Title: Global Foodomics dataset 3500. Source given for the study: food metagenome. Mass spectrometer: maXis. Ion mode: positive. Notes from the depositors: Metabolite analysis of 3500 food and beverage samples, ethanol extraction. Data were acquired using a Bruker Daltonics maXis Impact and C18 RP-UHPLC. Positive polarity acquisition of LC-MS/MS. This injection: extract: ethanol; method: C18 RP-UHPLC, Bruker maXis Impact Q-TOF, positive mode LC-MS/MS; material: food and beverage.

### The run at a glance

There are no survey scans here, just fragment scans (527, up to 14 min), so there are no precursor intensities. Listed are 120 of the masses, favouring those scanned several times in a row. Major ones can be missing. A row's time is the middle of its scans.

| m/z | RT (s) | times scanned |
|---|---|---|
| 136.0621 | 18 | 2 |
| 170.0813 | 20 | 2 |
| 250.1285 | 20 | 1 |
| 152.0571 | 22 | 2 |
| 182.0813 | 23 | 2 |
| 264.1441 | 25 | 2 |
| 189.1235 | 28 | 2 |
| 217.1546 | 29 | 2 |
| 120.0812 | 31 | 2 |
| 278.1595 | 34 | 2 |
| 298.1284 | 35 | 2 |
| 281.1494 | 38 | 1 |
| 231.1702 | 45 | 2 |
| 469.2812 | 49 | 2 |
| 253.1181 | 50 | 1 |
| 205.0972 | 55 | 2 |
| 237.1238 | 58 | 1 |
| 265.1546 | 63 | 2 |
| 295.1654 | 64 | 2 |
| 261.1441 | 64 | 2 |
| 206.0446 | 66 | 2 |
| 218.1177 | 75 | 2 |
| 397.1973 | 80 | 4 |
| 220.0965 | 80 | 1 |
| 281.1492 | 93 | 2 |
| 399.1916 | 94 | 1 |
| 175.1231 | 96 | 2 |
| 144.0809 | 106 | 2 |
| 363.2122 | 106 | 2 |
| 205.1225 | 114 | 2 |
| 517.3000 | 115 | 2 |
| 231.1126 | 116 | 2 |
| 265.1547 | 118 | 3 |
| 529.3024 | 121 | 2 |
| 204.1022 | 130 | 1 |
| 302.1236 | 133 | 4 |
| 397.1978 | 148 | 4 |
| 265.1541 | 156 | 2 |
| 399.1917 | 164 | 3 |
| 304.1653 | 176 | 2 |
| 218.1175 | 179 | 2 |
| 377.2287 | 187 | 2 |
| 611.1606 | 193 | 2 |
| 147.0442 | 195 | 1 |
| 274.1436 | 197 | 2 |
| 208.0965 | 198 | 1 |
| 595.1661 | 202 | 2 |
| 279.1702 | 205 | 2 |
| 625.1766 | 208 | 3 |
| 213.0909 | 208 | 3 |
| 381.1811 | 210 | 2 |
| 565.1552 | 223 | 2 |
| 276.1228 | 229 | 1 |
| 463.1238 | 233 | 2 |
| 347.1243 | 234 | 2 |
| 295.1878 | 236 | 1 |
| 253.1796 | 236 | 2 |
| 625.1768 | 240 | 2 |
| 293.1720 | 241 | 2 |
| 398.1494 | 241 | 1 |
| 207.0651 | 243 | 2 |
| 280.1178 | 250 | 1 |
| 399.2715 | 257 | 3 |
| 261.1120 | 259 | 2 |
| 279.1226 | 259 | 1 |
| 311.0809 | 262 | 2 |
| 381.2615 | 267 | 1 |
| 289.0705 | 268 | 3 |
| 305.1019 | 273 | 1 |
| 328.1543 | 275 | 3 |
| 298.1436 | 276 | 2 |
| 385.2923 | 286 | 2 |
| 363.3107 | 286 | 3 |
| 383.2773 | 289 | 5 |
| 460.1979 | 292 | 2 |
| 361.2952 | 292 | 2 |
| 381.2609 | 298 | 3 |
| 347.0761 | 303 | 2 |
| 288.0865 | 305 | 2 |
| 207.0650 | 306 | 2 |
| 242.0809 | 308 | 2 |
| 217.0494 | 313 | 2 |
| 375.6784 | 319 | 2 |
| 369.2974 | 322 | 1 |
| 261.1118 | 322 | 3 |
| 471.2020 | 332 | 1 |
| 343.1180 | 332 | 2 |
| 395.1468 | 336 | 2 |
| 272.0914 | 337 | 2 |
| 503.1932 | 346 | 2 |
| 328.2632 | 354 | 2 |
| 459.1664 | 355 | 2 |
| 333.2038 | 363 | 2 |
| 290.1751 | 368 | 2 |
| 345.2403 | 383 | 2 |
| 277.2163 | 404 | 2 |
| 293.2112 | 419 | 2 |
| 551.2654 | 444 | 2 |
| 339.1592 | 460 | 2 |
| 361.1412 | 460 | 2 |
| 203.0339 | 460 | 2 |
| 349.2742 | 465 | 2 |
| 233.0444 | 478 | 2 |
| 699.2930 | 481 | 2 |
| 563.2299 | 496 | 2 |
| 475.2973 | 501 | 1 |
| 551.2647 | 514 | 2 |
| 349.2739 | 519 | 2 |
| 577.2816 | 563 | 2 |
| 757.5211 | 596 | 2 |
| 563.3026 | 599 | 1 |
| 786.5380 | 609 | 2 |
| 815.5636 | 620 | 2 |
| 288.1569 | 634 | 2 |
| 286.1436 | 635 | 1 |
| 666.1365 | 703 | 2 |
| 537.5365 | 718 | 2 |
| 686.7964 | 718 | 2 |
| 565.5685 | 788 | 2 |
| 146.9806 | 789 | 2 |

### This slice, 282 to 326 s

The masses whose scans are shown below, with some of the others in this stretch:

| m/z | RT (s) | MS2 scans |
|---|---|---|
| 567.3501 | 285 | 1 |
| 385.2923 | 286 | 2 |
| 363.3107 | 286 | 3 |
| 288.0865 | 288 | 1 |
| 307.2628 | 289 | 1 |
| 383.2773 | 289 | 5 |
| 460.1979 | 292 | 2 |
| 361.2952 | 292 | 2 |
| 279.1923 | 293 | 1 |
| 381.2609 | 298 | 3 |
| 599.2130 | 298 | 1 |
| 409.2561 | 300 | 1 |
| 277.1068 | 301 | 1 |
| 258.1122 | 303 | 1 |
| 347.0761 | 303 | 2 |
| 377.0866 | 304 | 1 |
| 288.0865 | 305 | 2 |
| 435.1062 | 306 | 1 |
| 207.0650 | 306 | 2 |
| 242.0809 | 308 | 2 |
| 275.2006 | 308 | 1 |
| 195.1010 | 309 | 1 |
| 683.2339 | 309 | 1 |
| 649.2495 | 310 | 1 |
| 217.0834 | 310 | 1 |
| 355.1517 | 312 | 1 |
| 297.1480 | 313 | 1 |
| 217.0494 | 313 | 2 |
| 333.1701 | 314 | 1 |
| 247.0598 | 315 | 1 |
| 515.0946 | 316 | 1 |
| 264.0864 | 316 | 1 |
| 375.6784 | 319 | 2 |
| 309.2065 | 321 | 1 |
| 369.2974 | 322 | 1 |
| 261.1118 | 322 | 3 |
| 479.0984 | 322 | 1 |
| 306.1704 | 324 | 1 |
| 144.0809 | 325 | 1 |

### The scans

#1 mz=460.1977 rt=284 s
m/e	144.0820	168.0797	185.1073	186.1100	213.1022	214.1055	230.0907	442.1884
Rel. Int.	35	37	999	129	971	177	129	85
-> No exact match. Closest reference: Scequinadoline I, CC(C)C1(O)NC(=O)C(CC2(O)c3ccccc3N3C(=O)C(C)(C)NC32)n2c1nc1ccccc1c2=O ([M+H-H2O]+ 486.2136), shifted by -26.0157 (-C2H2). (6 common, 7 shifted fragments) That gives C25H26N5O4+.
Peaks:
442.1884 C25H24N5O3+ loss of H2O
213.1022 C13H13N2O+
185.1073 C12H13N2+

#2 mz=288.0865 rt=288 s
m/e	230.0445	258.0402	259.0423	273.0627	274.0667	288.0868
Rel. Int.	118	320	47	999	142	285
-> Ion C15H14NO5+, likely [M+H]+ of C15H13NO5; structure open. Confidence 0.96.
Peaks:
288.0868 precursor
273.0627 C14H11NO5+•
258.0402 C13H8NO5+ loss of C2H6
230.0445 C12H8NO4+ loss of C3H6O

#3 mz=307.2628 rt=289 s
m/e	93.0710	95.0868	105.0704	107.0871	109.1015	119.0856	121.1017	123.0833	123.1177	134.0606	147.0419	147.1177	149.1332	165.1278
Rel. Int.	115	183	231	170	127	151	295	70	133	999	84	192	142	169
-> By mass alone: 165.1278 C11H17O+, 149.1332 C11H17+, 121.1017 C9H13+, 119.0856 C9H11+, 109.1015 C8H13+, 105.0704 C8H9+.

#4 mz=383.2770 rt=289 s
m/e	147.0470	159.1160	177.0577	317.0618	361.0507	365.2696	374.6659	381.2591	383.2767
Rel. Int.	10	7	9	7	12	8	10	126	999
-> Ion formula C20H40NaO5+; adduct and structure open. This ion alone may not settle the call.

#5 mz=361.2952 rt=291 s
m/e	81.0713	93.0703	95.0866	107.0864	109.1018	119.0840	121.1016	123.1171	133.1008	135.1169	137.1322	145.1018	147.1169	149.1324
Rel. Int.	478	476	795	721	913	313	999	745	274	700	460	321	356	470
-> Ion C20H41O5+, likely [M+H]+ of C20H40O5; structure open. Confidence 0.90.
Peaks:
149.1324 C11H17+
147.1169 C11H15+
145.1018 C11H13+
137.1322 C10H17+
135.1169 C10H15+
133.1008 C10H13+
123.1171 C9H15+
121.1016 C9H13+
109.1018 C8H13+
107.0864 C8H11+
95.0866 C7H11+
93.0703 C7H9+

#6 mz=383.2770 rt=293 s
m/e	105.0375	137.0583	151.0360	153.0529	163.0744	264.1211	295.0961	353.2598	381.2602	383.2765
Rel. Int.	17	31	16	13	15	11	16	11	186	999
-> Comes out with scan 5, and together they fit one molecule, C20H40O5, as [M+H]+ there and [M+Na]+ here. So this ion is probably C20H40NaO5+.

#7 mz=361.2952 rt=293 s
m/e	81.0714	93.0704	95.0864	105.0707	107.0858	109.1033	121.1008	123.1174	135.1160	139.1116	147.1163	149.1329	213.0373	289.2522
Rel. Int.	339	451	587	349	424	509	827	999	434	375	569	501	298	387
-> Ion C20H41O5+, likely [M+H]+ of C20H40O5; structure open. Confidence 0.91.
Peaks:
289.2522 C20H33O+
149.1329 C11H17+
147.1163 C11H15+
139.1116 C9H15O+
135.1160 C10H15+
123.1174 C9H15+
121.1008 C9H13+
107.0858 C8H11+
105.0707 C8H9+
95.0864 C7H11+
93.0704 C7H9+

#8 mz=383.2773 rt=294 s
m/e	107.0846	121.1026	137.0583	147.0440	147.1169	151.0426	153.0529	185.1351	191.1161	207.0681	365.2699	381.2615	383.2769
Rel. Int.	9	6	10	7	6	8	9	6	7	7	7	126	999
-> Elutes with scan 5, and the two masses fit one molecule, C20H40O5, as [M+H]+ there and [M+Na]+ here. That would make the ion C20H40NaO5+.

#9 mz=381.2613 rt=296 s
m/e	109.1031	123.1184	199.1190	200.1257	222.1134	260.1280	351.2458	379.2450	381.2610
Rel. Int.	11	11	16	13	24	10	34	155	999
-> No confident match or formula.

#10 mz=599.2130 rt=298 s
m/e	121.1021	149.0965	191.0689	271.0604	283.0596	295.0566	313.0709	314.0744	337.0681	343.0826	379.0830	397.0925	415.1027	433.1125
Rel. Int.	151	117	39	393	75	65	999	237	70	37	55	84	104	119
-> Ion C31H35O12+, likely [M+H]+ of C31H34O12; structure open. Confidence 0.95. Likely class: Flavonoids.
Peaks:
433.1125 C21H21O10+ loss of C10H14O2
415.1027 C21H19O9+ loss of C10H16O3
397.0925 C21H17O8+
379.0830 C21H15O7+
313.0709 C17H13O6+
283.0596 C16H11O5+
271.0604 C15H11O5+
149.0965 C10H13O+
121.1021 C9H13+
Possible structures for C31H34O12 [M+H]+ (probability):
C=CC(C)(O)CCC=C(C)C(=O)OCC1OC(c2c(O)cc(O)c3c(=O)cc(-c4ccc(O)cc4)oc23)C(O)C(O)C1O, p=0.45
C=CC(C)(O)CCC=C(C)C(=O)OCC1OC(c2c(O)cc3oc(-c4ccc(O)cc4)cc(=O)c3c2O)C(O)C(O)C1O, p=0.10
something else, p=0.45

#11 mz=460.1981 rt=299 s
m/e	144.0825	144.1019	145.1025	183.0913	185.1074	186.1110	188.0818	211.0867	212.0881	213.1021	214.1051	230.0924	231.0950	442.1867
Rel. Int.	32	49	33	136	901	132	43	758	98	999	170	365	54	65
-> Level 3: related to the [M+H-H2O]+ ion of Scequinadoline I, CC(C)C1(O)NC(=O)C(CC2(O)c3ccccc3N3C(=O)C(C)(C)NC32)n2c1nc1ccccc1c2=O, with -C2H2 (-26.0157 Da). (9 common, 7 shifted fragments) That gives C25H26N5O4+. The link is tentative.
Peaks:
442.1867 C25H24N5O3+ loss of H2O
230.0924 C12H12N3O2+
213.1021 C13H13N2O+
211.0867 C13H11N2O+
185.1074 C12H13N2+
183.0913 C12H11N2+

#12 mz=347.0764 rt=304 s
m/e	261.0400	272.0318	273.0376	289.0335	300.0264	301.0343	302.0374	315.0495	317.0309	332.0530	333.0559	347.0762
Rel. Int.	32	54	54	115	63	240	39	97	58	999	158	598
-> Level 2: Limocitrin | C17H14O8 | [M+H]+ | COc1cc(-c2oc3c(OC)c(O)cc(O)c3c(=O)c2O)ccc1O. (Phenylpropanoids and polyketides / Flavonoids).
Peaks:
347.0762 precursor
332.0530 C16H12O8+•
315.0495 C16H11O7+ loss of CH4O
301.0343 C15H9O7+ loss of C2H6O
261.0400 C13H9O6+ loss of C4H6O2

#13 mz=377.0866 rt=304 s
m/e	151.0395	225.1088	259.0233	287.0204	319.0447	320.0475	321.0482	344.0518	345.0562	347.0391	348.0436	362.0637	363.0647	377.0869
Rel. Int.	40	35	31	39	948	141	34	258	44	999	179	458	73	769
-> [M+H]+ of C18H16O9; a weak lead is Limocitrol, COc1cc(-c2oc3c(OC)c(O)c(OC)c(O)c3c(=O)c2O)ccc1O or something close to it. Confidence 0.50. Likely class: Flavonoids.
Peaks:
377.0869 precursor
362.0637 C17H14O9+•
347.0391 C16H11O9+ loss of C2H6
344.0518 C17H12O8+•
319.0447 C15H11O8+ loss of C3H6O
151.0395 C8H7O3+

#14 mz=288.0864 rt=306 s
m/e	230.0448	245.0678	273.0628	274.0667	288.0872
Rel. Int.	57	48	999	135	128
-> Ion C15H14NO5+, likely [M+H]+ of C15H13NO5; structure open. Confidence 1.00.
Peaks:
288.0872 precursor
273.0628 C14H11NO5+•
230.0448 C12H8NO4+ loss of C3H6O

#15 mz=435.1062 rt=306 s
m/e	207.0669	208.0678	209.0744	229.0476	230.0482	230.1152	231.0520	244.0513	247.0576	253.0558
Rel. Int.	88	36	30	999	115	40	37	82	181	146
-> Tentative composition C24H19O8+. This scan alone may not settle the call.

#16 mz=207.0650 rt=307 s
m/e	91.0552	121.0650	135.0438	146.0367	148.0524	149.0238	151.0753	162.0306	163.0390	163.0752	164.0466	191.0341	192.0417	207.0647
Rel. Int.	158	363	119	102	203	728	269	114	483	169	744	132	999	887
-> Putatively Citropten (C11H10O4, [M+H]+): COc1cc(OC)c2ccc(=O)oc2c1 Regioisomers cannot be ruled out by MS2. Compound class: Phenylpropanoids and polyketides > Coumarins and derivatives.
Peaks:
207.0647 precursor
192.0417 C10H8O4+•
191.0341 C10H7O4+ loss of CH4
164.0466 C9H8O3+•
163.0752 C10H11O2+ loss of CO2
163.0390 C9H7O3+ loss of C2H4O
162.0306 C9H6O3+•
151.0753 C9H11O2+ loss of C2O2
149.0238 C8H5O3+ loss of C3H6O
148.0524 C9H8O2+•
146.0367 C9H6O2+•
135.0438 C8H7O2+ loss of C3H4O2
121.0650 C8H9O+ loss of C3H2O3
91.0552 C7H7+ loss of C4H4O4

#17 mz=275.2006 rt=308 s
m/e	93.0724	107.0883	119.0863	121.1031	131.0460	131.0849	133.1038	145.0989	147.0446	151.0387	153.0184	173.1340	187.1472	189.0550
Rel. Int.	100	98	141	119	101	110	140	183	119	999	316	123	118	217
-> Tentative composition C18H27O2+. Some main peaks are unassigned, so the spectrum may be mixed.

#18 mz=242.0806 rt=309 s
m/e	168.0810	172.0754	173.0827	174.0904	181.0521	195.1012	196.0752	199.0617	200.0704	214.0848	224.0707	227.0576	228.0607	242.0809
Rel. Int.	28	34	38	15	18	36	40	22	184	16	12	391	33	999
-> Ion C14H12NO3+, likely [M+H]+ of C14H11NO3; structure open. Confidence 0.99. Likely class: Quinolines and derivatives.
Peaks:
242.0809 precursor
227.0576 C13H9NO3+•
200.0704 C12H10NO2+ loss of C2H2O
196.0752 C13H10NO+ loss of CH2O2
172.0754 C11H10NO+ loss of C3H2O2
168.0810 C12H10N+ loss of C2H2O3
Possible structures for C14H11NO3 [M+H]+ (probability):
1,3-dihydroxy-N-methylacridone, Cn1c2ccccc2c(=O)c2c(O)cc(O)cc21, p=0.49
3,8-dihydroxy-5-methylphenanthridin-6-one, Cn1c(=O)c2cc(O)ccc2c2ccc(O)cc21, p=0.06
1,3-dihydroxy-8-methyl-10H-acridin-9-one, Cc1cccc2[nH]c3cc(O)cc(O)c3c(=O)c12, p=0.05
something else, p=0.40

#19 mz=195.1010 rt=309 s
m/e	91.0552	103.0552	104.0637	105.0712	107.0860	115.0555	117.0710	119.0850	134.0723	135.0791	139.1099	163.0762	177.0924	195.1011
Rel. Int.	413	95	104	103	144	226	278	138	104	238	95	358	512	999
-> Ion formula C11H15O3+; adduct and structure open. This ion alone may not settle the call. Confidence 0.94.
Peaks:
195.1011 precursor
163.0762 C10H11O2+ loss of CH4O
134.0723 C9H10O+•
119.0850 C9H11+ loss of C2H4O3
117.0710 C9H9+ loss of C2H6O3
107.0860 C8H11+ loss of C3H4O3
103.0552 C8H7+ loss of C3H8O3
91.0552 C7H7+ loss of C4H8O3

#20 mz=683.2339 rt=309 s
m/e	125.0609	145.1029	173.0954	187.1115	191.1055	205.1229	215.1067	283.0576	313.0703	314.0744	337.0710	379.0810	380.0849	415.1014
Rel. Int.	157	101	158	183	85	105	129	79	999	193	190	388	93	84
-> Ion C35H39O14+, likely [M+H]+ of C35H38O14; structure open. Confidence 0.77.
Peaks:
415.1014 C21H19O9+
379.0810 C21H15O7+
337.0710 C19H13O6+
313.0703 C17H13O6+
215.1067 C14H15O2+
205.1229 C13H17O2+
187.1115 C13H15O+
173.0954 C12H13O+

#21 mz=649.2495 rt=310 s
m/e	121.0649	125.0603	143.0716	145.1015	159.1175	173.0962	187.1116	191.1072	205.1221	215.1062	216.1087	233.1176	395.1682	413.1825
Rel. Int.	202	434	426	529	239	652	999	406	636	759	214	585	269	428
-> Tentative composition C32H41O14+. Confidence 0.80.
Peaks:
413.1825 C20H29O9+
233.1176 C14H17O3+
215.1062 C14H15O2+
205.1221 C13H17O2+
191.1072 C12H15O2+
187.1116 C13H15O+
173.0962 C12H13O+
159.1175 C12H15+
145.1015 C11H13+
125.0603 C7H9O2+
121.0649 C8H9O+

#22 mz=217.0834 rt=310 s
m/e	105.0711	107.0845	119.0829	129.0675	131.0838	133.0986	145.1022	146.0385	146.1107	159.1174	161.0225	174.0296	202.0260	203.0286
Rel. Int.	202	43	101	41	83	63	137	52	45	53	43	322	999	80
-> Ion formula C11H14NaO3+; adduct and structure open. This ion alone may not settle the call. Some main peaks are unassigned, so the spectrum may be mixed.

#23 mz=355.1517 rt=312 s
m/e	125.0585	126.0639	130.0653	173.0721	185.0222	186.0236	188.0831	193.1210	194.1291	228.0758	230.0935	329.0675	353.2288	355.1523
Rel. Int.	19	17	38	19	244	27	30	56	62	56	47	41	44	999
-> Ion formula C19H24NaO5+; adduct and structure open. This scan alone may not settle the call.

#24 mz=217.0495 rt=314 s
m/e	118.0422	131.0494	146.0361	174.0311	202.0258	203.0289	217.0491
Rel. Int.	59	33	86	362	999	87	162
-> Likely Bergapten, COc1c2ccoc2cc2oc(=O)ccc12 or a close isomer (C12H8O4, [M+H]+). Confidence 0.75. Likely class: Coumarins and derivatives.
Peaks:
217.0491 precursor
202.0258 C11H6O4+•
174.0311 C10H6O3+•
Possible structures for C12H8O4 [M+H]+ (probability):
Bergapten, COc1c2ccoc2cc2oc(=O)ccc12, p=0.46
methoxsalen, COc1c2occc2cc2ccc(=O)oc12, p=0.06
4-methoxyfuro[2,3-f]chromen-7-one, COc1cc2oc(=O)ccc2c2occc12, p=0.06
something else, p=0.42

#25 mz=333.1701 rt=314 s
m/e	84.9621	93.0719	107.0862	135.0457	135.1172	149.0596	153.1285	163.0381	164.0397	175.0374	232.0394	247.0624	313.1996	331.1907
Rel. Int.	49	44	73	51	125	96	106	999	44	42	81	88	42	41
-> Tentative composition C19H25O5+. This ion alone may not settle the call.

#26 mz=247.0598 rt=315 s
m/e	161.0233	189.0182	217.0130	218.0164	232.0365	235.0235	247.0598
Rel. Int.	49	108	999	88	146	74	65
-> Putatively Isopimpinellin (C13H10O5, [M+H]+): COc1c2ccoc2c(OC)c2oc(=O)ccc12 Regioisomers cannot be ruled out by MS2. Compound class: Phenylpropanoids and polyketides > Coumarins and derivatives.
Peaks:
247.0598 precursor
232.0365 C12H8O5+•
161.0233 C9H5O3+ loss of C4H6O2

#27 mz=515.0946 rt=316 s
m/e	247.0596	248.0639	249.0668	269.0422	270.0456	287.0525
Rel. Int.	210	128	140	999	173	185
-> Elutes with scan 26, and together they fit one molecule, C13H10O5, as [M+H]+ there and [2M+Na]+ here. [2M+Na]+ of C13H10O5, probably Isopimpinellin, COc1c2ccoc2c(OC)c2oc(=O)ccc12. This ion alone may not settle the call. Confidence 0.75.
Peaks:
287.0525 C13H12NaO6+
269.0422 C13H10NaO5+
247.0596 C13H11O5+

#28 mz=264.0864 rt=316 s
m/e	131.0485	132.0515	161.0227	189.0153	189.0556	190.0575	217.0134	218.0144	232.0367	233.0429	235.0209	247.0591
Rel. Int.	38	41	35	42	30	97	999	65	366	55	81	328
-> Appears at about the same time as scan 26, and together they fit one molecule, C13H10O5, as [M+H]+ there and [M+NH4]+ here. That would make the ion C13H14NO5+.

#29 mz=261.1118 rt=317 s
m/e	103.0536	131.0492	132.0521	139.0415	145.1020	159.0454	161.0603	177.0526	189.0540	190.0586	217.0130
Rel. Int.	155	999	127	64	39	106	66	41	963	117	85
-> Ion C15H17O4+, likely [M+H]+ of C15H16O4; structure open. Confidence 0.73. Likely class: Coumarins and derivatives.
Peaks:
189.0540 C11H9O3+ loss of C4H8O
161.0603 C10H9O2+ loss of C5H8O2
131.0492 C9H7O+ loss of C6H10O3
103.0536 C8H7+ loss of C7H10O4
Possible structures (probability):
Meranzin, COc1ccc2ccc(=O)oc2c1CC(O)C(C)(C)O as [M+H-H2O]+, p=0.13
Isomeranzin, COc1ccc2ccc(=O)oc2c1CC(=O)C(C)C as [M+H]+, p=0.09
Meranzin, COc1ccc2ccc(=O)oc2c1CC1OC1(C)C as [M+H]+, p=0.08
something else, p=0.70

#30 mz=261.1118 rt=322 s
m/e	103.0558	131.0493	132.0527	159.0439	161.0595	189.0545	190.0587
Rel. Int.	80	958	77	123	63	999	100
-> Ion C15H17O4+, likely [M+H]+ of C15H16O4; structure open. Confidence 0.74. Likely class: Coumarins and derivatives.
Peaks:
189.0545 C11H9O3+ loss of C4H8O
161.0595 C10H9O2+ loss of C5H8O2
159.0439 C10H7O2+ loss of C5H10O2
131.0493 C9H7O+ loss of C6H10O3
Possible structures (probability):
Meranzin, COc1ccc2ccc(=O)oc2c1CC(O)C(C)(C)O as [M+H-H2O]+, p=0.13
Isomeranzin, COc1ccc2ccc(=O)oc2c1CC(=O)C(C)C as [M+H]+, p=0.09
Meranzin, COc1ccc2ccc(=O)oc2c1CC1OC1(C)C as [M+H]+, p=0.08
something else, p=0.70

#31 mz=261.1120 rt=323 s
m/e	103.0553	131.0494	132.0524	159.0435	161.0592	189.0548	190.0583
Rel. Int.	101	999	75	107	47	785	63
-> Ion C15H17O4+, likely [M+H]+ of C15H16O4; structure open. Confidence 0.74.
Peaks:
189.0548 C11H9O3+ loss of C4H8O
161.0592 C10H9O2+ loss of C5H8O2
159.0435 C10H7O2+ loss of C5H10O2
131.0494 C9H7O+ loss of C6H10O3
103.0553 C8H7+ loss of C7H10O4
Possible structures (probability):
Meranzin, COc1ccc2ccc(=O)oc2c1CC(O)C(C)(C)O as [M+H-H2O]+, p=0.13
Isomeranzin, COc1ccc2ccc(=O)oc2c1CC(=O)C(C)C as [M+H]+, p=0.09
Meranzin, COc1ccc2ccc(=O)oc2c1CC1OC1(C)C as [M+H]+, p=0.08
something else, p=0.70

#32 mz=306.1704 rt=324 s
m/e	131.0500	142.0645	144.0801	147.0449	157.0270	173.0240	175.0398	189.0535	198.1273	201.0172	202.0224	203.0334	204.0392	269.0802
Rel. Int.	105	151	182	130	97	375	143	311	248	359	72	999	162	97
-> Tentative composition C17H24NO4+. This scan alone may not settle the call. Some main peaks are unassigned, so the spectrum may be mixed.

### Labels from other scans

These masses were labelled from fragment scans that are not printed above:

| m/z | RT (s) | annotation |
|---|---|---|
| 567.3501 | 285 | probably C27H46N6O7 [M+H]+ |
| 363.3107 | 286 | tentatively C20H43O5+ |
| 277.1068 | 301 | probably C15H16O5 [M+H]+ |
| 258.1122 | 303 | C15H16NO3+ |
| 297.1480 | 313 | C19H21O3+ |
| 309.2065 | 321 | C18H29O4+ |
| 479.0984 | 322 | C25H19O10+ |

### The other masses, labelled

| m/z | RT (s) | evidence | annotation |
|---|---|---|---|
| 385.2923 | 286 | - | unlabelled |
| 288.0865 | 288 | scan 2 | probably C15H13NO5 [M+H]+ |
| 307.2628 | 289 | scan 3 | unlabelled |
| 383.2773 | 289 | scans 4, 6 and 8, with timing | probably [M+Na]+ of the molecule that gives 361.2952 (C20H40O5) |
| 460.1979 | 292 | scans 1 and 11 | C25H26N5O4+ |
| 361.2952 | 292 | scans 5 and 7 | probably C20H40O5 [M+H]+ |
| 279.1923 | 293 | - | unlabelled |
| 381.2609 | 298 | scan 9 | unlabelled |
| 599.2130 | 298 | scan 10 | probably C31H34O12 [M+H]+ |
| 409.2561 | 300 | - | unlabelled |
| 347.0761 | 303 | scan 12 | putatively Limocitrin, C17H14O8 [M+H]+ |
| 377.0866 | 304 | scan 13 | tentatively Limocitrol or an isomer, C18H16O9 [M+H]+ |
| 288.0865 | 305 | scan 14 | probably C15H13NO5 [M+H]+ |
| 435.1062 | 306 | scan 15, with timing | tentatively C24H19O8+, though it may just be [2M+Na]+ of the molecule that gives 207.0650 (putatively Citropten) |
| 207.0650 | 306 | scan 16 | putatively Citropten, C11H10O4 [M+H]+ |
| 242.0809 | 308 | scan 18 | probably C14H11NO3 [M+H]+ |
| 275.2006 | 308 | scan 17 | tentatively C18H27O2+ (the spectrum may be mixed) |
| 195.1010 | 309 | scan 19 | probably C11H15O3+ |
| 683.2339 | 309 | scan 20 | probably C35H38O14 [M+H]+ |
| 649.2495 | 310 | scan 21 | tentatively C32H41O14+ |
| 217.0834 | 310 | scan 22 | probably C11H14NaO3+ (the spectrum may be mixed) |
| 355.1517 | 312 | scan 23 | probably C19H24NaO5+ |
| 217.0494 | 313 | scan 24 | likely Bergapten or an isomer, C12H8O4 [M+H]+ |
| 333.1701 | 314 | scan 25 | tentatively C19H25O5+ |
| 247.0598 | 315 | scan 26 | putatively Isopimpinellin, C13H10O5 [M+H]+ |
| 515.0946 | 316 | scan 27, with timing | probably [2M+Na]+ of the molecule that gives 247.0598 (putatively Isopimpinellin) |
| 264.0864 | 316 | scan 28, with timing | probably [M+NH4]+ of the molecule that gives 247.0598 (putatively Isopimpinellin) |
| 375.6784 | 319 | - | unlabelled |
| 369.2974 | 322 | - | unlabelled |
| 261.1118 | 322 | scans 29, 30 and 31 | probably C15H16O4 [M+H]+ |
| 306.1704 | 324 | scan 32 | tentatively C17H24NO4+ (the spectrum may be mixed) |
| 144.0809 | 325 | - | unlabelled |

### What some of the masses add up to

- At 292 s, 2 masses probably come from one molecule, C20H40O5: 361.2952 [M+H]+ and 383.2773 [M+Na]+.
- At 315 s, 3 masses probably come from one molecule, putatively Isopimpinellin (C13H10O5): 247.0598 [M+H]+, 264.0864 [M+NH4]+ and 515.0946 [2M+Na]+.